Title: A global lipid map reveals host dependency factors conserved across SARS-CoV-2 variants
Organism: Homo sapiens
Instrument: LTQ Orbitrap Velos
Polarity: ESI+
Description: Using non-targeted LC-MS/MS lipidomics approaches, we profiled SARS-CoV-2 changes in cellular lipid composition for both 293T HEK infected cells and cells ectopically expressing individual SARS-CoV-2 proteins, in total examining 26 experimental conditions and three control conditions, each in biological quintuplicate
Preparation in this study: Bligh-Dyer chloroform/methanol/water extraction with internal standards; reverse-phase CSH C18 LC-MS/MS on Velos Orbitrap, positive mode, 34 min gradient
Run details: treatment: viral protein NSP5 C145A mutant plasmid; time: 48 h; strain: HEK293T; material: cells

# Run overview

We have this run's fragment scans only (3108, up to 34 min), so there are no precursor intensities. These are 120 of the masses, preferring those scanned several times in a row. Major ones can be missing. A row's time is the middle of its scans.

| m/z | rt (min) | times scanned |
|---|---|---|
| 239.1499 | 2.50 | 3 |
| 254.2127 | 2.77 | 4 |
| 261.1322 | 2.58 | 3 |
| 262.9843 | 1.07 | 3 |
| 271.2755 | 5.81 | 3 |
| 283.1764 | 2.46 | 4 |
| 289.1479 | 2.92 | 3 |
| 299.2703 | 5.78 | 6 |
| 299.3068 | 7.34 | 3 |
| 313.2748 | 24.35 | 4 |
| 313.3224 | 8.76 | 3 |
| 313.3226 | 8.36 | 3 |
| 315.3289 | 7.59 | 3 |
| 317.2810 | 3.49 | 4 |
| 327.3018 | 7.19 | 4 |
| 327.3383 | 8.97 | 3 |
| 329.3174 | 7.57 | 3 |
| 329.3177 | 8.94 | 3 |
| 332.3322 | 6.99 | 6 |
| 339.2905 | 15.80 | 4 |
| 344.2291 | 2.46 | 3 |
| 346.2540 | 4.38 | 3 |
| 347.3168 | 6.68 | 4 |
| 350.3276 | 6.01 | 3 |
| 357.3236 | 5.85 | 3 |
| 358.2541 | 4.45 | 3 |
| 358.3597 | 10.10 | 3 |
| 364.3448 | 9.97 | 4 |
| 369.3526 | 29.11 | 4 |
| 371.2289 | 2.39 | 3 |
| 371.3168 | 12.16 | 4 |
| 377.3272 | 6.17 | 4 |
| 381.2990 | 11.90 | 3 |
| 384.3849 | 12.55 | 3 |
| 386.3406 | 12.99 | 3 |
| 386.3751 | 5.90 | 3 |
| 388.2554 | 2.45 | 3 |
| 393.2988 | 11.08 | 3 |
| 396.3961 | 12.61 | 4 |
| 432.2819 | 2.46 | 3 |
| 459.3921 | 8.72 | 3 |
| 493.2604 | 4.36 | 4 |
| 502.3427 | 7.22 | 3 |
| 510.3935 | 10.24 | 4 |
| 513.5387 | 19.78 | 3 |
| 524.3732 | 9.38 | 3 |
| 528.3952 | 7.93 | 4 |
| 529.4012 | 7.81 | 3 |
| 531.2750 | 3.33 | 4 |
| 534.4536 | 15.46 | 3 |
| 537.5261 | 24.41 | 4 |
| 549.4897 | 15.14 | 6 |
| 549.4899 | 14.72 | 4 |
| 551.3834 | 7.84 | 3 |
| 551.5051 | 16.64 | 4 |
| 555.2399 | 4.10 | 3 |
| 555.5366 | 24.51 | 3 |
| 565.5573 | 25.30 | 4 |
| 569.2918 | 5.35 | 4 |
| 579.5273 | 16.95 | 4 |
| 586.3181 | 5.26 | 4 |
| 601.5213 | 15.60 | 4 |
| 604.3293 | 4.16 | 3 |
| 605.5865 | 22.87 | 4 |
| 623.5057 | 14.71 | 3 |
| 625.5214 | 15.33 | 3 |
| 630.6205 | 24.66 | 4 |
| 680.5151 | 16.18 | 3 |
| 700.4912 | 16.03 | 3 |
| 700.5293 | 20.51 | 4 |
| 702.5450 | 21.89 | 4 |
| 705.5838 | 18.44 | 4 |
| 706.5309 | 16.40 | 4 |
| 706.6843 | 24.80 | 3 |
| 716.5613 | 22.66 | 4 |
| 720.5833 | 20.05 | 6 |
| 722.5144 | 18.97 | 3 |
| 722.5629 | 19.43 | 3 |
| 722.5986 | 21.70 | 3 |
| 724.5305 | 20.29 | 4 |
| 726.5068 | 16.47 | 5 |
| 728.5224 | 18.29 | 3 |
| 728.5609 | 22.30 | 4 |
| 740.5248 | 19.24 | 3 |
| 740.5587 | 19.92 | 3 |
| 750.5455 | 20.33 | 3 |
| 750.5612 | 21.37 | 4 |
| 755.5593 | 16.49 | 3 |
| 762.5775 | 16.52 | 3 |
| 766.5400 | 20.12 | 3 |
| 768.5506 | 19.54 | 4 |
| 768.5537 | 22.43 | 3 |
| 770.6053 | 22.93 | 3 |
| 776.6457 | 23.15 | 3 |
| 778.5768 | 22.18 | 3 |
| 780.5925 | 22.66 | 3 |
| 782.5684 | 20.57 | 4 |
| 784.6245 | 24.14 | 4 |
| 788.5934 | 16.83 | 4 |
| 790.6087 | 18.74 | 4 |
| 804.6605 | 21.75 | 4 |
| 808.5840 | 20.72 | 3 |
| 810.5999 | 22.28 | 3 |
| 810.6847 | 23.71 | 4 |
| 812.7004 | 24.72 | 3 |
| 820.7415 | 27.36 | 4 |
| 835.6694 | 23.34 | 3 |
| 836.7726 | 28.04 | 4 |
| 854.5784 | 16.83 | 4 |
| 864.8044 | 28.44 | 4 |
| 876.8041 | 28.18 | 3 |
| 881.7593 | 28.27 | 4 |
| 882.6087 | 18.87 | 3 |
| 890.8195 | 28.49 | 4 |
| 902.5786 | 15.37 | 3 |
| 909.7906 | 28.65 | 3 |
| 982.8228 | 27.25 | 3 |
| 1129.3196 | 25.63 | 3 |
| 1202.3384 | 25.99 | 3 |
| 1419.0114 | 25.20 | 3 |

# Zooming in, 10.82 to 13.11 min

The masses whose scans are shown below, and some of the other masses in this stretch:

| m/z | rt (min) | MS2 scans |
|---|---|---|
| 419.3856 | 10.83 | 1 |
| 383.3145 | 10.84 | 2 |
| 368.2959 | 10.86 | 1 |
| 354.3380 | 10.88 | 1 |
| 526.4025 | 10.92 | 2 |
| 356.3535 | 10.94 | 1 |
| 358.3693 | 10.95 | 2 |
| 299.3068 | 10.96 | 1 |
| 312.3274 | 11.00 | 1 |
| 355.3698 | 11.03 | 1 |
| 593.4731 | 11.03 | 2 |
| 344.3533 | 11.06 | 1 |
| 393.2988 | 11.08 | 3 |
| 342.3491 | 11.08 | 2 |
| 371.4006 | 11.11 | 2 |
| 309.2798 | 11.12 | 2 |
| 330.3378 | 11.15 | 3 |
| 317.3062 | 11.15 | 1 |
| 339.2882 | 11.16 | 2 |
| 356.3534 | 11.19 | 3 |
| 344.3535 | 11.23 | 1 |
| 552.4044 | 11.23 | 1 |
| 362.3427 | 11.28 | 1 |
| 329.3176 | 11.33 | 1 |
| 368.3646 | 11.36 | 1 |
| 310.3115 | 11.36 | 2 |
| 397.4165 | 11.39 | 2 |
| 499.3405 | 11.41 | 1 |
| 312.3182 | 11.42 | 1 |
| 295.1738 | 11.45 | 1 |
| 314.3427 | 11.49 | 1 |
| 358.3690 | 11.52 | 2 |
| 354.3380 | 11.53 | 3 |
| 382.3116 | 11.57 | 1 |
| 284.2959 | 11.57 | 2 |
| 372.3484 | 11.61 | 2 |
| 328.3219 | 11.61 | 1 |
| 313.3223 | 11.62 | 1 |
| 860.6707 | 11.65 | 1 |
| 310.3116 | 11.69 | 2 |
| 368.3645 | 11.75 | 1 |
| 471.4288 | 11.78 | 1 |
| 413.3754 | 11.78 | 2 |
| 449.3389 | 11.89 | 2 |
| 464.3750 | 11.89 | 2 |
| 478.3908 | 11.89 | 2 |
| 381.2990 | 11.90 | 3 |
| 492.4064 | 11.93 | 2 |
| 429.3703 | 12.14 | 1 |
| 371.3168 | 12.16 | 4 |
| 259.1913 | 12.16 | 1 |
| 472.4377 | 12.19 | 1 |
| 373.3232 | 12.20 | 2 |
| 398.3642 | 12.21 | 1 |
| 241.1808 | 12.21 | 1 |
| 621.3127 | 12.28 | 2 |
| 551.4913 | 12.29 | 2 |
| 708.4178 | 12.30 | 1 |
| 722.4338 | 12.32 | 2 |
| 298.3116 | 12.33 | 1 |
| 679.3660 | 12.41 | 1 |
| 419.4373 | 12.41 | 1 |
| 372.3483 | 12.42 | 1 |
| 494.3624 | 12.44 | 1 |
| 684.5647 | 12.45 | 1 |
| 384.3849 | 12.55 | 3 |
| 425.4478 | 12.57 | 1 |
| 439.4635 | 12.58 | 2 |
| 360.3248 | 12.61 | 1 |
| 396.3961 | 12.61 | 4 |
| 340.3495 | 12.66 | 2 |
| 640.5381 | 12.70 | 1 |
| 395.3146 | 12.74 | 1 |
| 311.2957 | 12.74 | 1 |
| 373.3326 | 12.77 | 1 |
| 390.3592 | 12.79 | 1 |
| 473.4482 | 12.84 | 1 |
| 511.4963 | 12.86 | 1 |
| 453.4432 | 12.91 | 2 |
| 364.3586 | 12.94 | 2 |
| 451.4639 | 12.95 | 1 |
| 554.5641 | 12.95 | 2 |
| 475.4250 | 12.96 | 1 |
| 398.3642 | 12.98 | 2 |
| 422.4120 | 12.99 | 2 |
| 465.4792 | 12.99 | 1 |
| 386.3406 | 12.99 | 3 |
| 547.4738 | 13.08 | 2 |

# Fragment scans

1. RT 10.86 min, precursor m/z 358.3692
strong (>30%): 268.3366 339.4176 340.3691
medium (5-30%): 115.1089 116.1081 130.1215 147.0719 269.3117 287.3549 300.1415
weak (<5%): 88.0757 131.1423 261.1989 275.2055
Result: Tentative composition C22H48NO2+.

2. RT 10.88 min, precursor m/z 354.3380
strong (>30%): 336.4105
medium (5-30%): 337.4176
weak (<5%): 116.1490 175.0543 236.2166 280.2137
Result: Tentative composition C22H44NO2+. This scan alone may not settle the call. Much of the strong signal is not assigned to this ion.

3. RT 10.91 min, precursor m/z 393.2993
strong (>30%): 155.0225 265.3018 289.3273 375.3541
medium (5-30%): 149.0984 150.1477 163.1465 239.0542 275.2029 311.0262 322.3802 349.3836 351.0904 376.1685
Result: Tentative composition C22H42NaO4+. This ion alone may not settle the call. Much of the strong signal is not assigned to this ion.

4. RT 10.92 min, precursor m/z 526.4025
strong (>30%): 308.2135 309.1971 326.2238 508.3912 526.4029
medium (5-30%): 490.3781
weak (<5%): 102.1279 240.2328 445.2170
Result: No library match. Candidate ion formulas, none certain: C32H52N3O3+ 0.85. If right, neutral C32H51N3O3, [M+H]+. Under C32H52N3O3+: fragment formulas: 508.3912 C32H50N3O2+, 326.2238 C20H28N3O+, 309.1971 C20H25N2O+, 308.2135 C20H26N3+. Losses from the precursor: H2O to 508.3912.

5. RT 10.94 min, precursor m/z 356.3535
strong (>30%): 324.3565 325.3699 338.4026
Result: The ion is C22H46NO2+. Much of the strong signal is not assigned to this ion.

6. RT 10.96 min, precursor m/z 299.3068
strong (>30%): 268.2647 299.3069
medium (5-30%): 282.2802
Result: [M+H]+ of C18H38N2O; a weak lead is N-[3-(methylamino)propyl]tetradecanamide, CCCCCCCCCCCCCC(=O)NCCCNC or something close to it.
Peak assignments: m/z 299.3069 precursor; m/z 282.2802 C18H36NO+ loss of NH3; m/z 268.2647 C17H34NO+ loss of CH5N
Ranked candidates for C18H38N2O [M+H]+: N-[3-(methylamino)propyl]tetradecanamide, CCCCCCCCCCCCCC(=O)NCCCNC 0.32; not listed 0.68

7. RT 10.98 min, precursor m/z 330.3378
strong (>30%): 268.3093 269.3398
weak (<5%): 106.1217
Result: Tentative composition C20H44NO2+. Much of the strong signal is not assigned to this ion.

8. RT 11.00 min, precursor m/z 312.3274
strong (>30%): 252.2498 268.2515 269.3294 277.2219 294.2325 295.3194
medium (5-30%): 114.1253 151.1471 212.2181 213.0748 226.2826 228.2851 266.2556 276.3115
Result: Tentative composition C20H42NO+. This scan alone may not settle the call. Much of the strong signal is not assigned to this ion.

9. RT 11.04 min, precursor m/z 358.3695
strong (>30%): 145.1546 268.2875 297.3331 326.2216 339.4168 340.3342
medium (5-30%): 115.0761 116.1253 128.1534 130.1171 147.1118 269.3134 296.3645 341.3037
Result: Tentative composition C22H48NO2+. This scan alone may not settle the call.

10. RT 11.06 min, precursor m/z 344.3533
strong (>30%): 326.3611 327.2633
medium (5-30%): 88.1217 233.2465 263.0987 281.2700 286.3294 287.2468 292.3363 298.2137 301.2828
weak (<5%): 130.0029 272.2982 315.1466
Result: Tentative composition C21H46NO2+. Much of the strong signal is not assigned to this ion.

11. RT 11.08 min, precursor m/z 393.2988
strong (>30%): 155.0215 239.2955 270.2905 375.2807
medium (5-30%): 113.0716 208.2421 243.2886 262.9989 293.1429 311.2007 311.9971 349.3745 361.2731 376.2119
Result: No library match. No formula scored well. Losses from the precursor: CH4O to 361.2731. Small ions: 113.0716 C5H9N2O+.

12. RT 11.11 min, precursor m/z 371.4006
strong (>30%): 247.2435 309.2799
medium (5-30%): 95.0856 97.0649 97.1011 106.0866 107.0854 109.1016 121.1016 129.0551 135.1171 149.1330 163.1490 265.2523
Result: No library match. No formula scored well. Small ions: 163.1490 C12H19+, 149.1330 C11H17+, 135.1171 C10H15+, 129.0551 C6H9O3+, 121.1016 C9H13+, 109.1016 C8H13+, 106.0866 C4H12NO2+, 97.1011 C7H13+, 97.0649 C6H9O+, 95.0856 C7H11+.

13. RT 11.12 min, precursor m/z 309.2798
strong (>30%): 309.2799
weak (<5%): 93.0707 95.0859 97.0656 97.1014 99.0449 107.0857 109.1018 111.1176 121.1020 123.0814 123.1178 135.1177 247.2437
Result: The ion is C20H37O2+.
Peak assignments: m/z 309.2799 precursor; m/z 247.2437 C18H31+ loss of C2H6O2; m/z 135.1177 C10H15+; m/z 123.1178 C9H15+; m/z 123.0814 C8H11O+; m/z 121.1020 C9H13+; m/z 111.1176 C8H15+; m/z 109.1018 C8H13+; m/z 107.0857 C8H11+; m/z 99.0449 C5H7O2+; m/z 97.1014 C7H13+; m/z 97.0656 C6H9O+; m/z 95.0859 C7H11+; m/z 93.0707 C7H9+

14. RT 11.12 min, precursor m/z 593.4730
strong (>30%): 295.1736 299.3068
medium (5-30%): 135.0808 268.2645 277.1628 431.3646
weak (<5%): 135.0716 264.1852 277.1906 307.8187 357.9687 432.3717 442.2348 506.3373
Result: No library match. Candidate ion formulas, none certain: C35H65N2O3S+ 0.68. If right, neutral C35H64N2O3S, [M+H]+. Under C35H65N2O3S+: assigned ions: 431.3646 C27H47N2O2+, 299.3068 C18H39N2O+, 295.1736 C17H27O2S+, 277.1628 C17H25OS+, 268.2645 C17H34NO+, 135.0808 C9H11O+.

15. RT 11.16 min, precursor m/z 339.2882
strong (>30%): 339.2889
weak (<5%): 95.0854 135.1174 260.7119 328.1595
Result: Likely formula C19H40O3 ([M+Na]+, ion C19H40NaO3+). This ion alone may not settle the call.
Peak assignments: m/z 339.2889 precursor; m/z 135.1174 C10H15+; m/z 95.0854 C7H11+

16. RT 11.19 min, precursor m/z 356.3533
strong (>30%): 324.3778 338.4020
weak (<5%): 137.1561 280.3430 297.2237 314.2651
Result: The ion is C22H46NO2+. Much of the strong signal is not assigned to this ion.

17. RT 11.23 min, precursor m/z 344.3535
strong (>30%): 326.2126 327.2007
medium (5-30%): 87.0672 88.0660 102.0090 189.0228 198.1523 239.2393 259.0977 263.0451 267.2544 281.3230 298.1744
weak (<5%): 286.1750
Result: Tentative composition C21H46NO2+. Much of the strong signal is not assigned to this ion.

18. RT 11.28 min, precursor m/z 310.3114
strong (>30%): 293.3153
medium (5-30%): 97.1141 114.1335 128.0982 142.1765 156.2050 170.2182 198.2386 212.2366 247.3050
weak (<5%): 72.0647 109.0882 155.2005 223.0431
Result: Tentative composition C20H40NO+. This scan alone may not settle the call. Much of the strong signal is not assigned to this ion.

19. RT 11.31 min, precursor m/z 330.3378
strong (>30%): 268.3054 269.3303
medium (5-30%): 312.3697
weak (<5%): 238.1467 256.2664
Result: Tentative composition C20H44NO2+. Much of the strong signal is not assigned to this ion.

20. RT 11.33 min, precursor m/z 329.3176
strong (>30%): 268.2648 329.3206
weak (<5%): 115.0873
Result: Tentative composition C19H41N2O2+.
Peak assignments: m/z 329.3206 precursor; m/z 268.2648 C17H34NO+ loss of C2H7NO
Ranked candidates for C19H40N2O2 [M+H]+: N,N-dimethyl-3-(tetradecanoylamino)propan-1-amine oxide, CCCCCCCCCCCCCC(=O)NCCC[N+](C)(C)[O-] 0.27; not listed 0.73

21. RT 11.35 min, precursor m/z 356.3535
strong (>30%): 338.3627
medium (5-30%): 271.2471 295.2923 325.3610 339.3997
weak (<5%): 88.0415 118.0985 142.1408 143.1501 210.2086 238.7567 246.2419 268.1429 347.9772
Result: The ion is C22H46NO2+. Much of the strong signal is not assigned to this ion.

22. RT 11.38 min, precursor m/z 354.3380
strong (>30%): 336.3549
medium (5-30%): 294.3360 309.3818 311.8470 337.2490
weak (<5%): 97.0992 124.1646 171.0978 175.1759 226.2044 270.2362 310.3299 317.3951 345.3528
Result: Tentative composition C22H44NO2+. Much of the strong signal is not assigned to this ion.

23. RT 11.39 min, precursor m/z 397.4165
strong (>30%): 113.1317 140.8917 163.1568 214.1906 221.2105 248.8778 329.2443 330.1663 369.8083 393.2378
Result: Tentative composition C25H53N2O+. This scan alone may not settle the call.

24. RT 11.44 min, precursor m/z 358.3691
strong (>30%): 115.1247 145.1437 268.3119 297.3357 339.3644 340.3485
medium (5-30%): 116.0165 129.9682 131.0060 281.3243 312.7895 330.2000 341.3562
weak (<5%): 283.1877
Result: Tentative composition C22H48NO2+.

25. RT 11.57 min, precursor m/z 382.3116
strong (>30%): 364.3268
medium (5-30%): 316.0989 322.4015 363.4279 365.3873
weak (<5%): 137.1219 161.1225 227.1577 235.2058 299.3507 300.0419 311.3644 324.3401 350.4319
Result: The ion is C26H40NO+. This scan alone may not settle the call. Much of the strong signal is not assigned to this ion.

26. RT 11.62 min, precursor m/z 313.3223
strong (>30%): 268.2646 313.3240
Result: Likely formula C19H40N2O ([M+H]+, ion C19H41N2O+).
Peak assignments: m/z 313.3240 precursor; m/z 268.2646 C17H34NO+ loss of C2H7N
Ranked candidates for C19H40N2O [M+H]+: N-[3-(dimethylamino)propyl]tetradecanamide, CCCCCCCCCCCCCC(=O)NCCCN(C)C 0.43; N-[3-(dimethylamino)propyl]-2-hexyloctanamide, CCCCCCC(CCCCCC)C(=O)NCCCN(C)C 0.05; N-[2-(dimethylamino)ethyl]pentadecanamide, CCCCCCCCCCCCCCC(=O)NCCN(C)C 0.03; not listed 0.49

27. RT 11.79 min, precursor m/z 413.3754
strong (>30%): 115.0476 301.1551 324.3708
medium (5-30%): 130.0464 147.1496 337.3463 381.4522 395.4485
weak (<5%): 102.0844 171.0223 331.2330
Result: The ion is C24H49N2O3+. This scan alone may not settle the call. Much of the strong signal is not assigned to this ion.

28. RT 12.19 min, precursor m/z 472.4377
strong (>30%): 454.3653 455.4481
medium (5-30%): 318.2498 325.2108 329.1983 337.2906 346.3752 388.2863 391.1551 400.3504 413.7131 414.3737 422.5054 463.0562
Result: The ion is C28H58NO4+. This scan alone may not settle the call. Much of the strong signal is not assigned to this ion.

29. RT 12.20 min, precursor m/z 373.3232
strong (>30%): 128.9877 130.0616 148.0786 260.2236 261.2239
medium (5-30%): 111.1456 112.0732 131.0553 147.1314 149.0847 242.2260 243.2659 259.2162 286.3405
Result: Tentative composition C22H43O4+. What was isolated is the M+2 isotope of that ion.

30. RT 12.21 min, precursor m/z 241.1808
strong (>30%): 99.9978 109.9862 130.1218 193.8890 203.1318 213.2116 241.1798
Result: The ion is C14H25O3+. This scan alone may not settle the call.

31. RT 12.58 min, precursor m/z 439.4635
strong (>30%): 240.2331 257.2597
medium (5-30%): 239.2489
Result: Likely formula C28H58N2O ([M+H]+, ion C28H59N2O+).
Peak assignments: m/z 257.2597 C15H33N2O+; m/z 240.2331 C15H30NO+; m/z 239.2489 C15H31N2+

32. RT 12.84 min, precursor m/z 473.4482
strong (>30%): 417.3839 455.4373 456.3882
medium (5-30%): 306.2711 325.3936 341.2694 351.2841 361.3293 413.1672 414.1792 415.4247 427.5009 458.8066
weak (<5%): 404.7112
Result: Tentative composition C31H57N2O+.

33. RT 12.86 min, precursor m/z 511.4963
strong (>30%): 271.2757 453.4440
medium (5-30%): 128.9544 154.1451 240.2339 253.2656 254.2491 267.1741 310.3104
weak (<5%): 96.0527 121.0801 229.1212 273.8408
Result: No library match. Candidate ion formulas, none certain: C30H63N4O2+ 0.55. If right, neutral C30H62N4O2, [M+H]+. Under C30H63N4O2+: peaks explained: 453.4440 C28H57N2O2+, 271.2757 C16H35N2O+, 254.2491 C16H32NO+, 253.2656 C16H33N2+, 240.2339 C15H30NO+.

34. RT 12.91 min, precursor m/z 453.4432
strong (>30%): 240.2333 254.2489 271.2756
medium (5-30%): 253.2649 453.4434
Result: Likely formula C28H56N2O2 ([M+H]+, ion C28H57N2O2+). Likely class: Fatty Acyls.
Peak assignments: m/z 453.4434 precursor; m/z 271.2756 C16H35N2O+; m/z 254.2489 C16H32NO+; m/z 253.2649 C16H33N2+; m/z 240.2333 C15H30NO+
Ranked candidates for C28H56N2O2 [M+H]+: CCCCCCCCCCCC(=O)NCCCN(C)C(=O)CCCCCCCCCCC (in silico) 0.15; not listed 0.85

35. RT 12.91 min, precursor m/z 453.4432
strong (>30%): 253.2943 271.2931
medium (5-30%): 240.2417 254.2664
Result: The ion is C28H57N2O2+. This scan alone may not settle the call. Much of the strong signal is not assigned to this ion.

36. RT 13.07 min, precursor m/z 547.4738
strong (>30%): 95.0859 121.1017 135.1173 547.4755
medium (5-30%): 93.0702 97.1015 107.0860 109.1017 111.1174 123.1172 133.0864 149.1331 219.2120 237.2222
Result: The ion is C35H63O4+.
Peak assignments: m/z 547.4755 precursor; m/z 237.2222 C16H29O+; m/z 219.2120 C16H27+; m/z 149.1331 C11H17+; m/z 135.1173 C10H15+; m/z 123.1172 C9H15+; m/z 121.1017 C9H13+; m/z 111.1174 C8H15+; m/z 109.1017 C8H13+; m/z 107.0860 C8H11+; m/z 97.1015 C7H13+; m/z 95.0859 C7H11+; m/z 93.0702 C7H9+

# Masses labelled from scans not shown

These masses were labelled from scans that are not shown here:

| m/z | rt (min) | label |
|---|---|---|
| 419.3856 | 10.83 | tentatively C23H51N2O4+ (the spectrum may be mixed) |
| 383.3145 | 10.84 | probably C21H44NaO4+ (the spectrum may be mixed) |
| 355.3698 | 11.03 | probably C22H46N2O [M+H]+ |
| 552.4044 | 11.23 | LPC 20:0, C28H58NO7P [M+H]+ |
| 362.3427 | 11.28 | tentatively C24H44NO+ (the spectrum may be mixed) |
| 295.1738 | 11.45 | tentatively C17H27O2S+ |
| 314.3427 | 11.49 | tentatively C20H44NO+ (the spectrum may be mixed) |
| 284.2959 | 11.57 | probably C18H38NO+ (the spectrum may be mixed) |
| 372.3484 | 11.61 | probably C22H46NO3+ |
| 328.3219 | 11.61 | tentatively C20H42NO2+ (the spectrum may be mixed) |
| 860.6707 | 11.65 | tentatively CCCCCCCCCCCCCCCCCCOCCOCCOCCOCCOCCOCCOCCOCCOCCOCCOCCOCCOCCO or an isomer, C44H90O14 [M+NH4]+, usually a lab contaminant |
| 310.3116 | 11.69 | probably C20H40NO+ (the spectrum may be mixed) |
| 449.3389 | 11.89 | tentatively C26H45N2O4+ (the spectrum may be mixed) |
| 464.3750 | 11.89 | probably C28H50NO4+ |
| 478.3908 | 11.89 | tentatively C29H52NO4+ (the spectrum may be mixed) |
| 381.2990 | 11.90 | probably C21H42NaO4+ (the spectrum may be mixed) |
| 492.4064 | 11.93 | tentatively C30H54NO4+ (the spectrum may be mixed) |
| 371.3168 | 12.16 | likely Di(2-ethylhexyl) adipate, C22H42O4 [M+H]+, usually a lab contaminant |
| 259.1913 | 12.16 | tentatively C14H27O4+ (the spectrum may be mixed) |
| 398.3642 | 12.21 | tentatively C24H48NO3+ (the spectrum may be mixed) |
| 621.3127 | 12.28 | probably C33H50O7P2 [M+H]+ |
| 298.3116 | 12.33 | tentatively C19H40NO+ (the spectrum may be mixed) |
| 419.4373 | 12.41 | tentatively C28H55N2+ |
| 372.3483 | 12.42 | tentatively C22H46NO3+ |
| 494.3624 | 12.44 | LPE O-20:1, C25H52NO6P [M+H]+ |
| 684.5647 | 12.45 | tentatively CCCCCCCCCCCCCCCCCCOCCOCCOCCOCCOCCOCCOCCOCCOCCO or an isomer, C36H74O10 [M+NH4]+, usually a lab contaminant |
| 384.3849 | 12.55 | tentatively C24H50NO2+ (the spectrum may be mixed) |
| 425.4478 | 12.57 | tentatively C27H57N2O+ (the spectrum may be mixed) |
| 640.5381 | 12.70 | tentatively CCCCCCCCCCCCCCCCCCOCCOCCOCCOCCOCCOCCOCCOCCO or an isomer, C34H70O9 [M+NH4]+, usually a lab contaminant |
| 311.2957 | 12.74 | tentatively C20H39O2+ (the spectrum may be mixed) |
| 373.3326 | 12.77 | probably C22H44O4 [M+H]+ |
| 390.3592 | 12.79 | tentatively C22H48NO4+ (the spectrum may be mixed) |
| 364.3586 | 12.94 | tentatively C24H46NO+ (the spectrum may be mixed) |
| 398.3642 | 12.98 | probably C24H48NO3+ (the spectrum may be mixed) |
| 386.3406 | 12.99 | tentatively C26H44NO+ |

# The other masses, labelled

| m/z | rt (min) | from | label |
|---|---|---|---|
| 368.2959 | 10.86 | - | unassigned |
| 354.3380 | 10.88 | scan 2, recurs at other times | tentatively C22H44NO2+ (the spectrum may be mixed) (perhaps background, or a peak's tail) |
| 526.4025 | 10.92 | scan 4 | unassigned |
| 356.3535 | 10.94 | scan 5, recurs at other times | probably C22H46NO2+ (the spectrum may be mixed) (perhaps background, or a peak's tail) |
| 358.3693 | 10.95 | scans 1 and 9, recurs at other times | tentatively C22H48NO2+ (perhaps background, or a peak's tail) |
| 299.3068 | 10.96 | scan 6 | tentatively N-[3-(methylamino)propyl]tetradecanamide or an isomer, C18H38N2O [M+H]+, usually a lab contaminant |
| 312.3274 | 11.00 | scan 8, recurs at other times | tentatively C20H42NO+ (the spectrum may be mixed) (perhaps background, or a peak's tail) |
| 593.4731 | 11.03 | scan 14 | unassigned |
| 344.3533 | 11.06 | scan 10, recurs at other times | tentatively C21H46NO2+ (the spectrum may be mixed) (perhaps background, or a peak's tail) |
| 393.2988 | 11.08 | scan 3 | tentatively C22H42NaO4+ (the spectrum may be mixed) |
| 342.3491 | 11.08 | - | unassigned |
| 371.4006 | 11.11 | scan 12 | unassigned |
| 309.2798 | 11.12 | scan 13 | C20H37O2+ |
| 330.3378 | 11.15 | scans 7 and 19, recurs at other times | tentatively C20H44NO2+ (the spectrum may be mixed) (perhaps background, or a peak's tail) |
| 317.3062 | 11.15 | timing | probably [M+H]+ of the molecule that gives 339.2882 (C19H40O3) |
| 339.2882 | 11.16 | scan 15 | probably C19H40O3 [M+Na]+ |
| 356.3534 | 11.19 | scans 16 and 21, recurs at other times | probably C22H46NO2+ (the spectrum may be mixed) (perhaps background, or a peak's tail) |
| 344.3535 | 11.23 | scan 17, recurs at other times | tentatively C21H46NO2+ (the spectrum may be mixed) (perhaps background, or a peak's tail) |
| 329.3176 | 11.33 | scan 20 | tentatively C19H41N2O2+ |
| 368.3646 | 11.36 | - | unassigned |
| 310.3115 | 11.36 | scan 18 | tentatively C20H40NO+ (the spectrum may be mixed) |
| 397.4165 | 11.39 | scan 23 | tentatively C25H53N2O+ |
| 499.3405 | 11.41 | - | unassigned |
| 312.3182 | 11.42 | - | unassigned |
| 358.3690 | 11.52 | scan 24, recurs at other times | tentatively C22H48NO2+ (perhaps background, or a peak's tail) |
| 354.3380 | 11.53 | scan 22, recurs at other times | tentatively C22H44NO2+ (the spectrum may be mixed) (perhaps background, or a peak's tail) |
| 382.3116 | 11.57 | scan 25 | probably C26H40NO+ (the spectrum may be mixed) |
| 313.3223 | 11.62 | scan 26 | probably C19H40N2O [M+H]+ |
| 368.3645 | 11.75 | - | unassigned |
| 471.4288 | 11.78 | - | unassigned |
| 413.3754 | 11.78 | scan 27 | probably C24H49N2O3+ (the spectrum may be mixed) |
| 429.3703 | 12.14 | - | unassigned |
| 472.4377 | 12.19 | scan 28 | probably C28H58NO4+ (the spectrum may be mixed) |
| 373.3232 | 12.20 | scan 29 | perhaps an isotope peak of C22H43O4+ |
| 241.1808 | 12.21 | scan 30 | probably C14H25O3+ |
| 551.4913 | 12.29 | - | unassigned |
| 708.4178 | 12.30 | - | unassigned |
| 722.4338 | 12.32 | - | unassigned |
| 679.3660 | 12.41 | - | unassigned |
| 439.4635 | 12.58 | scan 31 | probably C28H58N2O [M+H]+ |
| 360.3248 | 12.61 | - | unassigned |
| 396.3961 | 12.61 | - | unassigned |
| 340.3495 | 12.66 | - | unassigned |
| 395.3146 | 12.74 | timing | probably [M+Na]+ of the molecule that gives 373.3326 (C22H44O4) |
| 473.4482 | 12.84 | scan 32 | tentatively C31H57N2O+ |
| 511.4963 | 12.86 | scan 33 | unassigned |
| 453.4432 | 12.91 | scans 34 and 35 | probably C28H56N2O2 [M+H]+ |
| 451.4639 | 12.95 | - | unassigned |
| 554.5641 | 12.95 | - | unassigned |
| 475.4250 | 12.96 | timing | probably [M+Na]+ of the molecule that gives 453.4432 (C28H56N2O2) |
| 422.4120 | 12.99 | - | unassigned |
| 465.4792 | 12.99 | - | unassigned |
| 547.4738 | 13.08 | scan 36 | C35H63O4+ |

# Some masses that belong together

- At 11.16 min, 2 masses probably come from one molecule, C19H40O3: 339.2882 [M+Na]+ and 317.3062 [M+H]+.
- At 12.77 min, 2 masses probably come from one molecule, C22H44O4: 373.3326 [M+H]+ and 395.3146 [M+Na]+.
- At 12.91 min, 2 masses probably come from one molecule, C28H56N2O2: 453.4432 [M+H]+ and 475.4250 [M+Na]+.